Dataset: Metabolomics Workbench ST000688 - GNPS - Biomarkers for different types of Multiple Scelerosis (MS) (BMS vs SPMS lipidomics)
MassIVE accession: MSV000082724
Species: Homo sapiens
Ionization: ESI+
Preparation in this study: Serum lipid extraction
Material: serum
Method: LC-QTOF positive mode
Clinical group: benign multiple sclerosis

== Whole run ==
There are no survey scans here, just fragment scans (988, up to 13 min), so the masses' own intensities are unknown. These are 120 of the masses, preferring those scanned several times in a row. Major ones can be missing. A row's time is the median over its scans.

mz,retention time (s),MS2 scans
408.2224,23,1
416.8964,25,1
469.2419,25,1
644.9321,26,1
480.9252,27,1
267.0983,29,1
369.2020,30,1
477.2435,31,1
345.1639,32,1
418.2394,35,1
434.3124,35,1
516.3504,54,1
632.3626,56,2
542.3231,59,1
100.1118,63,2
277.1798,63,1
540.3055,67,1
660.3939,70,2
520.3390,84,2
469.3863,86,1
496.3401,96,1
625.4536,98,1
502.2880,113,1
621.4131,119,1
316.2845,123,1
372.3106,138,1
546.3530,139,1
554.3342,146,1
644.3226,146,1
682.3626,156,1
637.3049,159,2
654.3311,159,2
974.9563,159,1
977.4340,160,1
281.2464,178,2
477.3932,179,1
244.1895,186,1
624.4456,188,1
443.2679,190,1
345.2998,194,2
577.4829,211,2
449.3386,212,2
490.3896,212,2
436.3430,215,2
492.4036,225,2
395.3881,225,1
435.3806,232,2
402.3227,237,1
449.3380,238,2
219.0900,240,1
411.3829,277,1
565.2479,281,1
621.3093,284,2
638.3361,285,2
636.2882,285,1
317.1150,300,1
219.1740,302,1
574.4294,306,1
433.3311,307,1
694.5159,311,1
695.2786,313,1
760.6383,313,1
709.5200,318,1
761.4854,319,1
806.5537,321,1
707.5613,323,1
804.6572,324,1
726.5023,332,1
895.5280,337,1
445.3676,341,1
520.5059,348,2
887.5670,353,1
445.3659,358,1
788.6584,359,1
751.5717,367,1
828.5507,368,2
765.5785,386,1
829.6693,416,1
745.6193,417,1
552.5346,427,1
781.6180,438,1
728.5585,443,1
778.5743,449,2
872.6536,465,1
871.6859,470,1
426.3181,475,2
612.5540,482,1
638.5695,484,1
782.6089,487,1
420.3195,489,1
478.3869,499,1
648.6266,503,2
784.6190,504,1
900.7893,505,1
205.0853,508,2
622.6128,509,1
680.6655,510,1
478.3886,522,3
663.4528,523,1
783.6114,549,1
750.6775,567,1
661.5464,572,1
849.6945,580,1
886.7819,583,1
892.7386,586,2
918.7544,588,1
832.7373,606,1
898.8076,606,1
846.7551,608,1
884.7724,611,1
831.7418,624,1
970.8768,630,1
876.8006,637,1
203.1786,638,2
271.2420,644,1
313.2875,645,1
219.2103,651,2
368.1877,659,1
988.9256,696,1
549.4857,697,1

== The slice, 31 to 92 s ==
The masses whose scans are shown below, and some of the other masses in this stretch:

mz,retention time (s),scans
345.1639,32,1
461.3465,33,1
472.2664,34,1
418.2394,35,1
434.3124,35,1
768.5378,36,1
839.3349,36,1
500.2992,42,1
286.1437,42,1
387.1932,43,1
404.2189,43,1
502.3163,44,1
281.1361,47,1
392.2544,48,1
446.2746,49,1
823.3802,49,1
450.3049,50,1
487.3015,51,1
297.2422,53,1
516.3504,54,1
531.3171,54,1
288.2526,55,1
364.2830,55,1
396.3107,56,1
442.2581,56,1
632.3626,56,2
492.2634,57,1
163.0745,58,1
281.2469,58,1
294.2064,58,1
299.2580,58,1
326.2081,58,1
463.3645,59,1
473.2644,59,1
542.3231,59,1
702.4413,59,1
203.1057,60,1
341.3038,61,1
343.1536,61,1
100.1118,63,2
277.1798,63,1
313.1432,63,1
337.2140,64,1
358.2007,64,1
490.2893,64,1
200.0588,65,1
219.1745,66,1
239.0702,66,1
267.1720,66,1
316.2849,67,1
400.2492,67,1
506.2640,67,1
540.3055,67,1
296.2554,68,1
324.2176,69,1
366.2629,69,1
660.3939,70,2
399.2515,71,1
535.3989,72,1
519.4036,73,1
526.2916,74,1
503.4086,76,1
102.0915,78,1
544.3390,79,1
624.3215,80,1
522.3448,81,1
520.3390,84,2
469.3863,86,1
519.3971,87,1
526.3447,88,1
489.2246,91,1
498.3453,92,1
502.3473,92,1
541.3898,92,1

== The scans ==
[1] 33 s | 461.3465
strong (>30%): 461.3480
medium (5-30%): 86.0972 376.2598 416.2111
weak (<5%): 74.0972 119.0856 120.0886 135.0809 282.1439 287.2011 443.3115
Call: Fragments with one fitting formula: 135.0809 C9H11O+, 119.0856 C9H11+, 86.0972 C5H12N+. Commonly read as 86.0972 (leucine or isoleucine immonium), though other structures fit.

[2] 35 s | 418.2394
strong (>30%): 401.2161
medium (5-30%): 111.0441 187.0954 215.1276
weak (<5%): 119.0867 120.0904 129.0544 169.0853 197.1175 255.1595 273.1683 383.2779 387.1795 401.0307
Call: Candidate ion formulas, none certain: C18H37NNaO8+ 0.52. Top candidate: [M+Na]+ of C18H37NO8. Under C18H37NNaO8+: fragment formulas: 401.2161 C18H34NaO8+, 215.1276 C11H19O4+, 187.0954 C9H15O4+, 111.0441 C6H7O2+.

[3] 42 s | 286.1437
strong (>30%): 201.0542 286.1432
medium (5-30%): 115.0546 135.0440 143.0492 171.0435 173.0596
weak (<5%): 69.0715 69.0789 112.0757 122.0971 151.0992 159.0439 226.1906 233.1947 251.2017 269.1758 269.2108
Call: [M+H]+, C17H19NO3, O=C(C=CC=Cc1ccc2c(c1)OCO2)N1CCCCC1, Piperine [level 2] A positional isomer or stereoisomer could give the same spectrum. Class: Alkaloids and derivatives.
Peak assignments:
m/z 112.0757 C6H10NO+ from *C(=O)N1CCCCC1
m/z 115.0546 C9H7+ (C8H13NO3 lost)
m/z 135.0440 C8H7O2+ (C9H13NO lost)
m/z 143.0492 C10H7O+ (C7H13NO2 lost)
m/z 159.0439 C10H7O2+ (C7H13NO lost)
m/z 171.0435 C11H7O2+ (C6H13NO lost)
m/z 173.0596 C11H9O2+ from *C=CC=Cc1ccc2c(c1)OCO2
m/z 201.0542 C12H9O3+ from *C(=O)C=CC=Cc1ccc2c(c1)OCO2
m/z 286.1432 C17H20NO3+ precursor

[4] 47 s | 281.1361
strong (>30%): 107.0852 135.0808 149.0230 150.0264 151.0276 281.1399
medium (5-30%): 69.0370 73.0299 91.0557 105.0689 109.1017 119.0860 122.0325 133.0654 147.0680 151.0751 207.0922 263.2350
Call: Best ion formula, uncertain: C15H21O5+. A better scan would help confirm this.

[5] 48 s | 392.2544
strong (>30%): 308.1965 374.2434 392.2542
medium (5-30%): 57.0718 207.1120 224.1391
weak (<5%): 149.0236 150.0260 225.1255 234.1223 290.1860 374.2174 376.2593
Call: C21H34N3O4+; most likely C21H33N3O4 as [M+H]+. No structure assigned. Confidence 0.74.
Peak assignments:
m/z 207.1120 C11H15N2O2+ (C10H19NO2 lost)
m/z 224.1391 C11H18N3O2+ (C10H16O2 lost)
m/z 290.1860 C16H24N3O2+ (C5H10O2 lost)
m/z 308.1965 C16H26N3O3+ (C5H8O lost)
m/z 374.2434 C21H32N3O3+ (H2O lost)
m/z 392.2542 C21H34N3O4+ precursor
Structure candidates for C21H33N3O4 [M+H]+, most likely first:
CC(C)(C)C(=O)Nc1cc(NC(=O)C(C)(C)C)c(O)c(NC(=O)C(C)(C)C)c1 (in silico) (0.19)
other (0.81)

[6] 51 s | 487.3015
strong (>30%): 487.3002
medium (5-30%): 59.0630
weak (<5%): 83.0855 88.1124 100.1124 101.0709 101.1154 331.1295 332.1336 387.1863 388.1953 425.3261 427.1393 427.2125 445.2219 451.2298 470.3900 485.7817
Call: Composition C24H43N2O8+; not identified further. This ion alone may not settle the call.

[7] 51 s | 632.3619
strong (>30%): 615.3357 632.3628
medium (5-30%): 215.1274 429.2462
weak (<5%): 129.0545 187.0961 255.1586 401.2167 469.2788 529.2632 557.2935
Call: C31H54NO12+; most likely C31H50O12 as [M+NH4]+. No structure assigned. Confidence 0.95.
Peak assignments:
m/z 215.1274 C11H19O4+
m/z 401.2167 C20H33O8+
m/z 429.2462 C22H37O8+
m/z 615.3357 C31H51O12+ (NH3 lost)
m/z 632.3628 C31H54NO12+ precursor

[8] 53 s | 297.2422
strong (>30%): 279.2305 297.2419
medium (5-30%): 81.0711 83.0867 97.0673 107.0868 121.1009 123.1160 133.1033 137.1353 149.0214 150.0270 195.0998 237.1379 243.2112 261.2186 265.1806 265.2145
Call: Composition C18H33O3+; not identified further. Confidence 1.00.
Peak assignments:
m/z 121.1009 C9H13+ (C9H20O3 lost)
m/z 123.1160 C9H15+ (C9H18O3 lost)
m/z 243.2112 C18H27+ (3 H2O lost)
m/z 265.2145 C17H29O2+ (CH4O lost)
m/z 279.2305 C18H31O2+ (H2O lost)
m/z 297.2419 C18H33O3+ precursor

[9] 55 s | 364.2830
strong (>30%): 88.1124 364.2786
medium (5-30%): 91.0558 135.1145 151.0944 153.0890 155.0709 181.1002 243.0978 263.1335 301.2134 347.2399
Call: Fragments with one fitting formula: 155.0709 C8H11O3+, 88.1124 C5H14N+. Candidate ion formulas, none certain: C22H38NO3+ 0.29.

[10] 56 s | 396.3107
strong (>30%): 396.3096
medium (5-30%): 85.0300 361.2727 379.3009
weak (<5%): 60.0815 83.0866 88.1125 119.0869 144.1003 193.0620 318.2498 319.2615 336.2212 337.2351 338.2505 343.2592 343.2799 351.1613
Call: Best ion formula, uncertain: C23H42NO4+.

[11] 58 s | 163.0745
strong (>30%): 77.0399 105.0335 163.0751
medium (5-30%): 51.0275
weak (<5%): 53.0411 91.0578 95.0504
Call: Composition C10H11O2+; not identified further. May be an in-source fragment. Confidence 0.92.
Peak assignments:
m/z 105.0335 C7H5O+ (C3H6O lost)
m/z 163.0751 C10H11O2+ precursor

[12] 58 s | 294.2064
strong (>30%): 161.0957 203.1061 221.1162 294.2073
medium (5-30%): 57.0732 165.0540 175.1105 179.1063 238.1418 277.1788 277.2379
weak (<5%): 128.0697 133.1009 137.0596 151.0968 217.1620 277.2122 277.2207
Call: Composition C17H28NO3+; not identified further. Confidence 1.00.
Peak assignments:
m/z 128.0697 C6H10NO2+ (C11H18O lost)
m/z 161.0957 C11H13O+ (C6H15NO2 lost)
m/z 165.0540 C9H9O3+ (C8H19N lost)
m/z 175.1105 C12H15O+ (C5H13NO2 lost)
m/z 179.1063 C11H15O2+ (C6H13NO lost)
m/z 221.1162 C13H17O3+ (C4H11N lost)
m/z 277.1788 C17H25O3+ (NH3 lost)
m/z 294.2073 C17H28NO3+ precursor

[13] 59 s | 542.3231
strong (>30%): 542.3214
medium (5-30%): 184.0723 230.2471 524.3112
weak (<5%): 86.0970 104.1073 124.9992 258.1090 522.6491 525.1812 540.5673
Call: lysophosphatidylcholine; LPC 20:5; C28H48NO7P; [M+H]+. Double-bond position and branching are not determined.
Peak assignments:
m/z 104.1073 C5H14NO+
m/z 124.9992 C2H6O4P+
m/z 184.0723 C5H15NO4P+
m/z 230.2471 C14H32NO+
m/z 524.3112 C28H47NO6P+ (H2O lost)
m/z 542.3214 C28H49NO7P+ precursor

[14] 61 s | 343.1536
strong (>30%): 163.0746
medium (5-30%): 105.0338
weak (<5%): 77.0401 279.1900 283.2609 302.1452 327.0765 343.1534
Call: Composition C20H23O5+; not identified further. Confidence 1.00. Class: Benzene and substituted derivatives.
Peak assignments:
m/z 105.0338 C7H5O+
m/z 163.0746 C10H11O2+ (C10H12O3 lost)
m/z 343.1534 C20H23O5+ precursor

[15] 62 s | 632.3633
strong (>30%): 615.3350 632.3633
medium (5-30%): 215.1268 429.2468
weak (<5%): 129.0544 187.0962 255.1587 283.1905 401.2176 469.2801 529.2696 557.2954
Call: C31H54NO12+; most likely C31H50O12 as [M+NH4]+. No structure assigned. Confidence 0.95.
Peak assignments:
m/z 215.1268 C11H19O4+
m/z 401.2176 C20H33O8+
m/z 429.2468 C22H37O8+
m/z 615.3350 C31H51O12+ (NH3 lost)
m/z 632.3633 C31H54NO12+ precursor

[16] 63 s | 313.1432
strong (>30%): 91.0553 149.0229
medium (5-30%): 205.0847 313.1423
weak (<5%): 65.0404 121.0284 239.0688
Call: Benzyl butyl phthalate, CCCCOC(=O)c1ccccc1C(=O)OCc1ccccc1 or a close isomer (C19H20O4, [M+H]+). Confidence 0.96. Class: Benzene and substituted derivatives.
Peak assignments:
m/z 149.0229 C8H5O3+ (C11H16O lost)
m/z 205.0847 C12H13O3+ (C7H8O lost)
m/z 313.1423 C19H21O4+ precursor
Structure candidates for C19H20O4 [M+H]+, most likely first:
Benzyl butyl phthalate, CCCCOC(=O)c1ccccc1C(=O)OCc1ccccc1 (0.42)
other (0.58)

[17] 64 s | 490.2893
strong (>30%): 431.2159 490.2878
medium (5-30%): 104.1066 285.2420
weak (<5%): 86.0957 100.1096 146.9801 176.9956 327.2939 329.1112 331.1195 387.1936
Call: Lipid LPC 14:0 (C22H46NO7P, [M+Na]+), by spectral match. Belongs to lysophosphatidylcholine.
Peak assignments:
m/z 86.0957 C5H12N+
m/z 104.1066 C5H14NO+
m/z 285.2420 C17H33O3+
m/z 431.2159 C19H37NaO7P+ (C3H9N lost)
m/z 490.2878 C22H46NNaO7P+ precursor

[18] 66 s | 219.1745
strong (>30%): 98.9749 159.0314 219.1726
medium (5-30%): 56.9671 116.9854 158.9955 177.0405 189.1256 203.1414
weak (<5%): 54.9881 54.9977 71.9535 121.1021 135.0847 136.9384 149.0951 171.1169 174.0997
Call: Best ion formula, uncertain: C15H23O+. The call may need more than this one scan. Much of the strong signal is not assigned to this ion.

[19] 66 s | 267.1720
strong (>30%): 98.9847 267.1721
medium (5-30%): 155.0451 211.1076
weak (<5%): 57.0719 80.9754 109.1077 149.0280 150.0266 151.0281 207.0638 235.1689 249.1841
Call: Candidate ion formulas, none certain: C12H28O4P+ 0.17.

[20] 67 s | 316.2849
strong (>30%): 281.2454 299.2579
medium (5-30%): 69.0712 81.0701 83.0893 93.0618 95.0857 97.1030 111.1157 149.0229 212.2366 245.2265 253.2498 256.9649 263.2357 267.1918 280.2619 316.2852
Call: Losses from the precursor: NH3 to 299.2579. Fragments with one fitting formula: 111.1157 C8H15+, 95.0857 C7H11+, 81.0701 C6H9+.

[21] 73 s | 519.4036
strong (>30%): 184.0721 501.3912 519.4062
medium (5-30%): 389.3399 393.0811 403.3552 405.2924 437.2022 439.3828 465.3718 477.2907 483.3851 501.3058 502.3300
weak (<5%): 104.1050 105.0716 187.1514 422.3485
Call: Losses from the precursor: H2O to 501.3912, 3 H2O to 465.3718.

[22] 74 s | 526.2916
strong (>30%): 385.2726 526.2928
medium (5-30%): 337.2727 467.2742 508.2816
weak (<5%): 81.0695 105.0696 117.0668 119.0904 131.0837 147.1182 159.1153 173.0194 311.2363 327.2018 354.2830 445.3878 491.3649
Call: [M+H]+ of LPE 22:6, C27H44NO7P (rule-based lipid annotation).
Peak assignments:
m/z 311.2363 C22H31O+
m/z 337.2727 C21H37O3+ (C6H8NO4P lost)
m/z 385.2726 C25H37O3+ (C2H8NO4P lost)
m/z 508.2816 C27H43NO6P+ (H2O lost)
m/z 526.2928 C27H45NO7P+ precursor

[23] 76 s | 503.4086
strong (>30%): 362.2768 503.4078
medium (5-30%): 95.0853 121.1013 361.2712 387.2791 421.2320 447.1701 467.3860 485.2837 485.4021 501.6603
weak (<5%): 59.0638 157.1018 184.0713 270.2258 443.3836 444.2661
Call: Fragments with one fitting formula: 121.1013 C9H13+, 95.0853 C7H11+.

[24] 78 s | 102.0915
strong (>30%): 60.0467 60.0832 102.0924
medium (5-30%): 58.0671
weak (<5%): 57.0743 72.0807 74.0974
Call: Best ion formula, uncertain: C5H12NO+.

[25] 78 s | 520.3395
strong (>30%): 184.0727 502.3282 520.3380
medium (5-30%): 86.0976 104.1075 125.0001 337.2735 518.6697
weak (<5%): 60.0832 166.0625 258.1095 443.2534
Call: lysophosphatidylcholine; LPC 18:2; C26H50NO7P; [M+H]+. Double-bond position and branching are not determined.
Peak assignments:
m/z 104.1075 C5H14NO+
m/z 125.0001 C2H6O4P+
m/z 184.0727 C5H15NO4P+
m/z 258.1095 C8H21NO6P+
m/z 337.2735 C21H37O3+ (C5H14NO4P lost)
m/z 502.3282 C26H49NO6P+ (H2O lost)
m/z 520.3380 C26H51NO7P+ precursor

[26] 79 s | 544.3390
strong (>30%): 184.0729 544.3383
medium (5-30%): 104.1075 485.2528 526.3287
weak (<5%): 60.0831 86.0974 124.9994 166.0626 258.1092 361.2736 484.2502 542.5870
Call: Fragments are those of a lysophosphatidylcholine. Mass fits LPC 20:4, C28H50NO7P, as [M+H]+. The chain is known only by its carbons and double bonds.
Peak assignments:
m/z 104.1075 C5H14NO+
m/z 124.9994 C2H6O4P+
m/z 184.0729 C5H15NO4P+
m/z 526.3287 C28H49NO6P+ (H2O lost)
m/z 544.3383 C28H51NO7P+ precursor

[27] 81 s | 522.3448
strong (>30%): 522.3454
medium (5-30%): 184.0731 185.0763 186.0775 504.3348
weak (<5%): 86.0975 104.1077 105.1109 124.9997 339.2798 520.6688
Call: Best ion formula, uncertain: C26H51NO7P+. What was isolated is the M+2 isotope of that ion.

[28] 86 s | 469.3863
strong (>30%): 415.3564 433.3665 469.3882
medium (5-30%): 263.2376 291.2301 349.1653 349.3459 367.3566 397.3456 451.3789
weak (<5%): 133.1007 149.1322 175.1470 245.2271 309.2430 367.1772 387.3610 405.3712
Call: C28H53O5+; most likely C28H52O5 as [M+H]+. No structure assigned. Confidence 0.87.
Peak assignments:
m/z 175.1470 C13H19+
m/z 263.2376 C18H31O+
m/z 309.2430 C19H33O3+ (C9H20O2 lost)
m/z 349.3459 C24H45O+ (C4H8O4 lost)
m/z 367.3566 C24H47O2+ (C4H6O3 lost)
m/z 397.3456 C28H45O+
m/z 405.3712 C27H49O2+ (CH2O2 + H2O lost)
m/z 415.3564 C28H47O2+ (3 H2O lost)
m/z 433.3665 C28H49O3+ (2 H2O lost)
m/z 451.3789 C28H51O4+ (H2O lost)
m/z 469.3882 C28H53O5+ precursor

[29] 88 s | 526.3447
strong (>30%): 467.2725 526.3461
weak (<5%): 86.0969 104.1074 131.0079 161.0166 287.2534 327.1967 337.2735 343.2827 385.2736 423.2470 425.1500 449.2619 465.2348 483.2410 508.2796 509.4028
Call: Losses from the precursor: C3H9N to 467.2725. Fragments with one fitting formula: 104.1074 C5H14NO+.

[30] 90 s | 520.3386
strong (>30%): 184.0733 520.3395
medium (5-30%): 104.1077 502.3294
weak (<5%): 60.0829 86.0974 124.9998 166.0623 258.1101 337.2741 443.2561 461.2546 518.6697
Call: Level 3: LPC 18:2 | C26H50NO7P | [M+H]+. The chain is known only by its carbons and double bonds.
Peak assignments:
m/z 104.1077 C5H14NO+
m/z 124.9998 C2H6O4P+
m/z 184.0733 C5H15NO4P+
m/z 337.2741 C21H37O3+ (C5H14NO4P lost)
m/z 502.3294 C26H49NO6P+ (H2O lost)
m/z 520.3395 C26H51NO7P+ precursor

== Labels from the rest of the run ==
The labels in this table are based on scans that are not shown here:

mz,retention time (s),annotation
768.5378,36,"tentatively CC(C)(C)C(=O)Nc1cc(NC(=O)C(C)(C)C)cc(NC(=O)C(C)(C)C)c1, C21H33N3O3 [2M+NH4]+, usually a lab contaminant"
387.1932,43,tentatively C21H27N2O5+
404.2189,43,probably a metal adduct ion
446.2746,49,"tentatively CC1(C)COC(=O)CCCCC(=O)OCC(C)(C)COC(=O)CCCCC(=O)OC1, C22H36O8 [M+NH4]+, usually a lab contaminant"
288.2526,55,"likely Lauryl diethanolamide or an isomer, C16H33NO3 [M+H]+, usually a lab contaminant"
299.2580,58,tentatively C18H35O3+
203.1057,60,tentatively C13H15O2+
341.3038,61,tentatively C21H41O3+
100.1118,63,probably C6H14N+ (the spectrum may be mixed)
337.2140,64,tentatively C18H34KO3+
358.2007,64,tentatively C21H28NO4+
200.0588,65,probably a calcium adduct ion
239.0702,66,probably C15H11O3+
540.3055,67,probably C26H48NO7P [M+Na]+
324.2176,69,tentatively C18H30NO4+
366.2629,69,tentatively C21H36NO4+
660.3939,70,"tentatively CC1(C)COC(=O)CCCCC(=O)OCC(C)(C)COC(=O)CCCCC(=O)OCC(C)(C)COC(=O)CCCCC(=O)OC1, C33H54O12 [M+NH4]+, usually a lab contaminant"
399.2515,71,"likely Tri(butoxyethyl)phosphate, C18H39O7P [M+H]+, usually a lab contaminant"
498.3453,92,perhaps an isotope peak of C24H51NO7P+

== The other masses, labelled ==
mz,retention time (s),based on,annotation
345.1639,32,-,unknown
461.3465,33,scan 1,unknown
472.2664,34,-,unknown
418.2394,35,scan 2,unknown
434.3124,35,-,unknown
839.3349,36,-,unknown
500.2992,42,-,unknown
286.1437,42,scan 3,"putatively Piperine, C17H19NO3 [M+H]+"
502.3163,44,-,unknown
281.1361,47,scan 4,tentatively C15H21O5+
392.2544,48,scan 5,probably C21H33N3O4 [M+H]+
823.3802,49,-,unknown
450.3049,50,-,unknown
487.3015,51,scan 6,probably C24H43N2O8+
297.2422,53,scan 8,C18H33O3+
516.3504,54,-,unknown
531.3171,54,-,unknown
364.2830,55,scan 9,unknown
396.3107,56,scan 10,tentatively C23H42NO4+
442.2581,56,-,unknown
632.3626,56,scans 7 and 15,probably C31H50O12 [M+NH4]+
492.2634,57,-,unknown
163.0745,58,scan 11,probably C10H11O2+
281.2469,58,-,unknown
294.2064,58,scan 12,C17H28NO3+
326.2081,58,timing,"probably [M+K]+ of the molecule that gives 288.2526 (likely Lauryl diethanolamide or an isomer), usually a lab contaminant"
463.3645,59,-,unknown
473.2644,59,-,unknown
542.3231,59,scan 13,"LPC 20:5, C28H48NO7P [M+H]+"
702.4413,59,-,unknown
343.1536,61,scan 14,C20H23O5+
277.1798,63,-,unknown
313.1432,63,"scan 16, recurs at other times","Benzyl butyl phthalate or an isomer, C19H20O4 [M+H]+, usually a lab contaminant (perhaps background, or a peak's tail)"
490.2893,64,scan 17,"putatively LPC 14:0, C22H46NO7P [M+Na]+"
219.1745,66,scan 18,tentatively C15H23O+ (the spectrum may be mixed)
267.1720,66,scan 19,unknown
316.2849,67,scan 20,unknown
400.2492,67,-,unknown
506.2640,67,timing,probably [M+K]+ of the molecule that gives 490.2893 (putatively LPC 14:0)
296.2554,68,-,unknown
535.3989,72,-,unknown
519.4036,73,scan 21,unknown
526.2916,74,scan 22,"LPE 22:6, C27H44NO7P [M+H]+"
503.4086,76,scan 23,unknown
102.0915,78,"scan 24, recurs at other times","tentatively C5H12NO+ (perhaps background, or a peak's tail)"
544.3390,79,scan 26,"LPC 20:4, C28H50NO7P [M+H]+"
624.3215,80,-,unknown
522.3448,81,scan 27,perhaps an isotope peak of C26H51NO7P+
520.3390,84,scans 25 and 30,"LPC 18:2, C26H50NO7P [M+H]+"
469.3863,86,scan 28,probably C28H52O5 [M+H]+
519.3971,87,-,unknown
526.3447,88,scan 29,unknown
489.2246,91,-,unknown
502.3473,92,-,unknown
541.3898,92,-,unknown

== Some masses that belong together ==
- At 55 s, 2 masses probably come from one molecule, likely Lauryl diethanolamide or an isomer (C16H33NO3), usually a lab contaminant: 288.2526 [M+H]+ and 326.2081 [M+K]+.
- At 64 s, 2 masses probably come from one molecule, putatively LPC 14:0 (C22H46NO7P): 490.2893 [M+Na]+ and 506.2640 [M+K]+.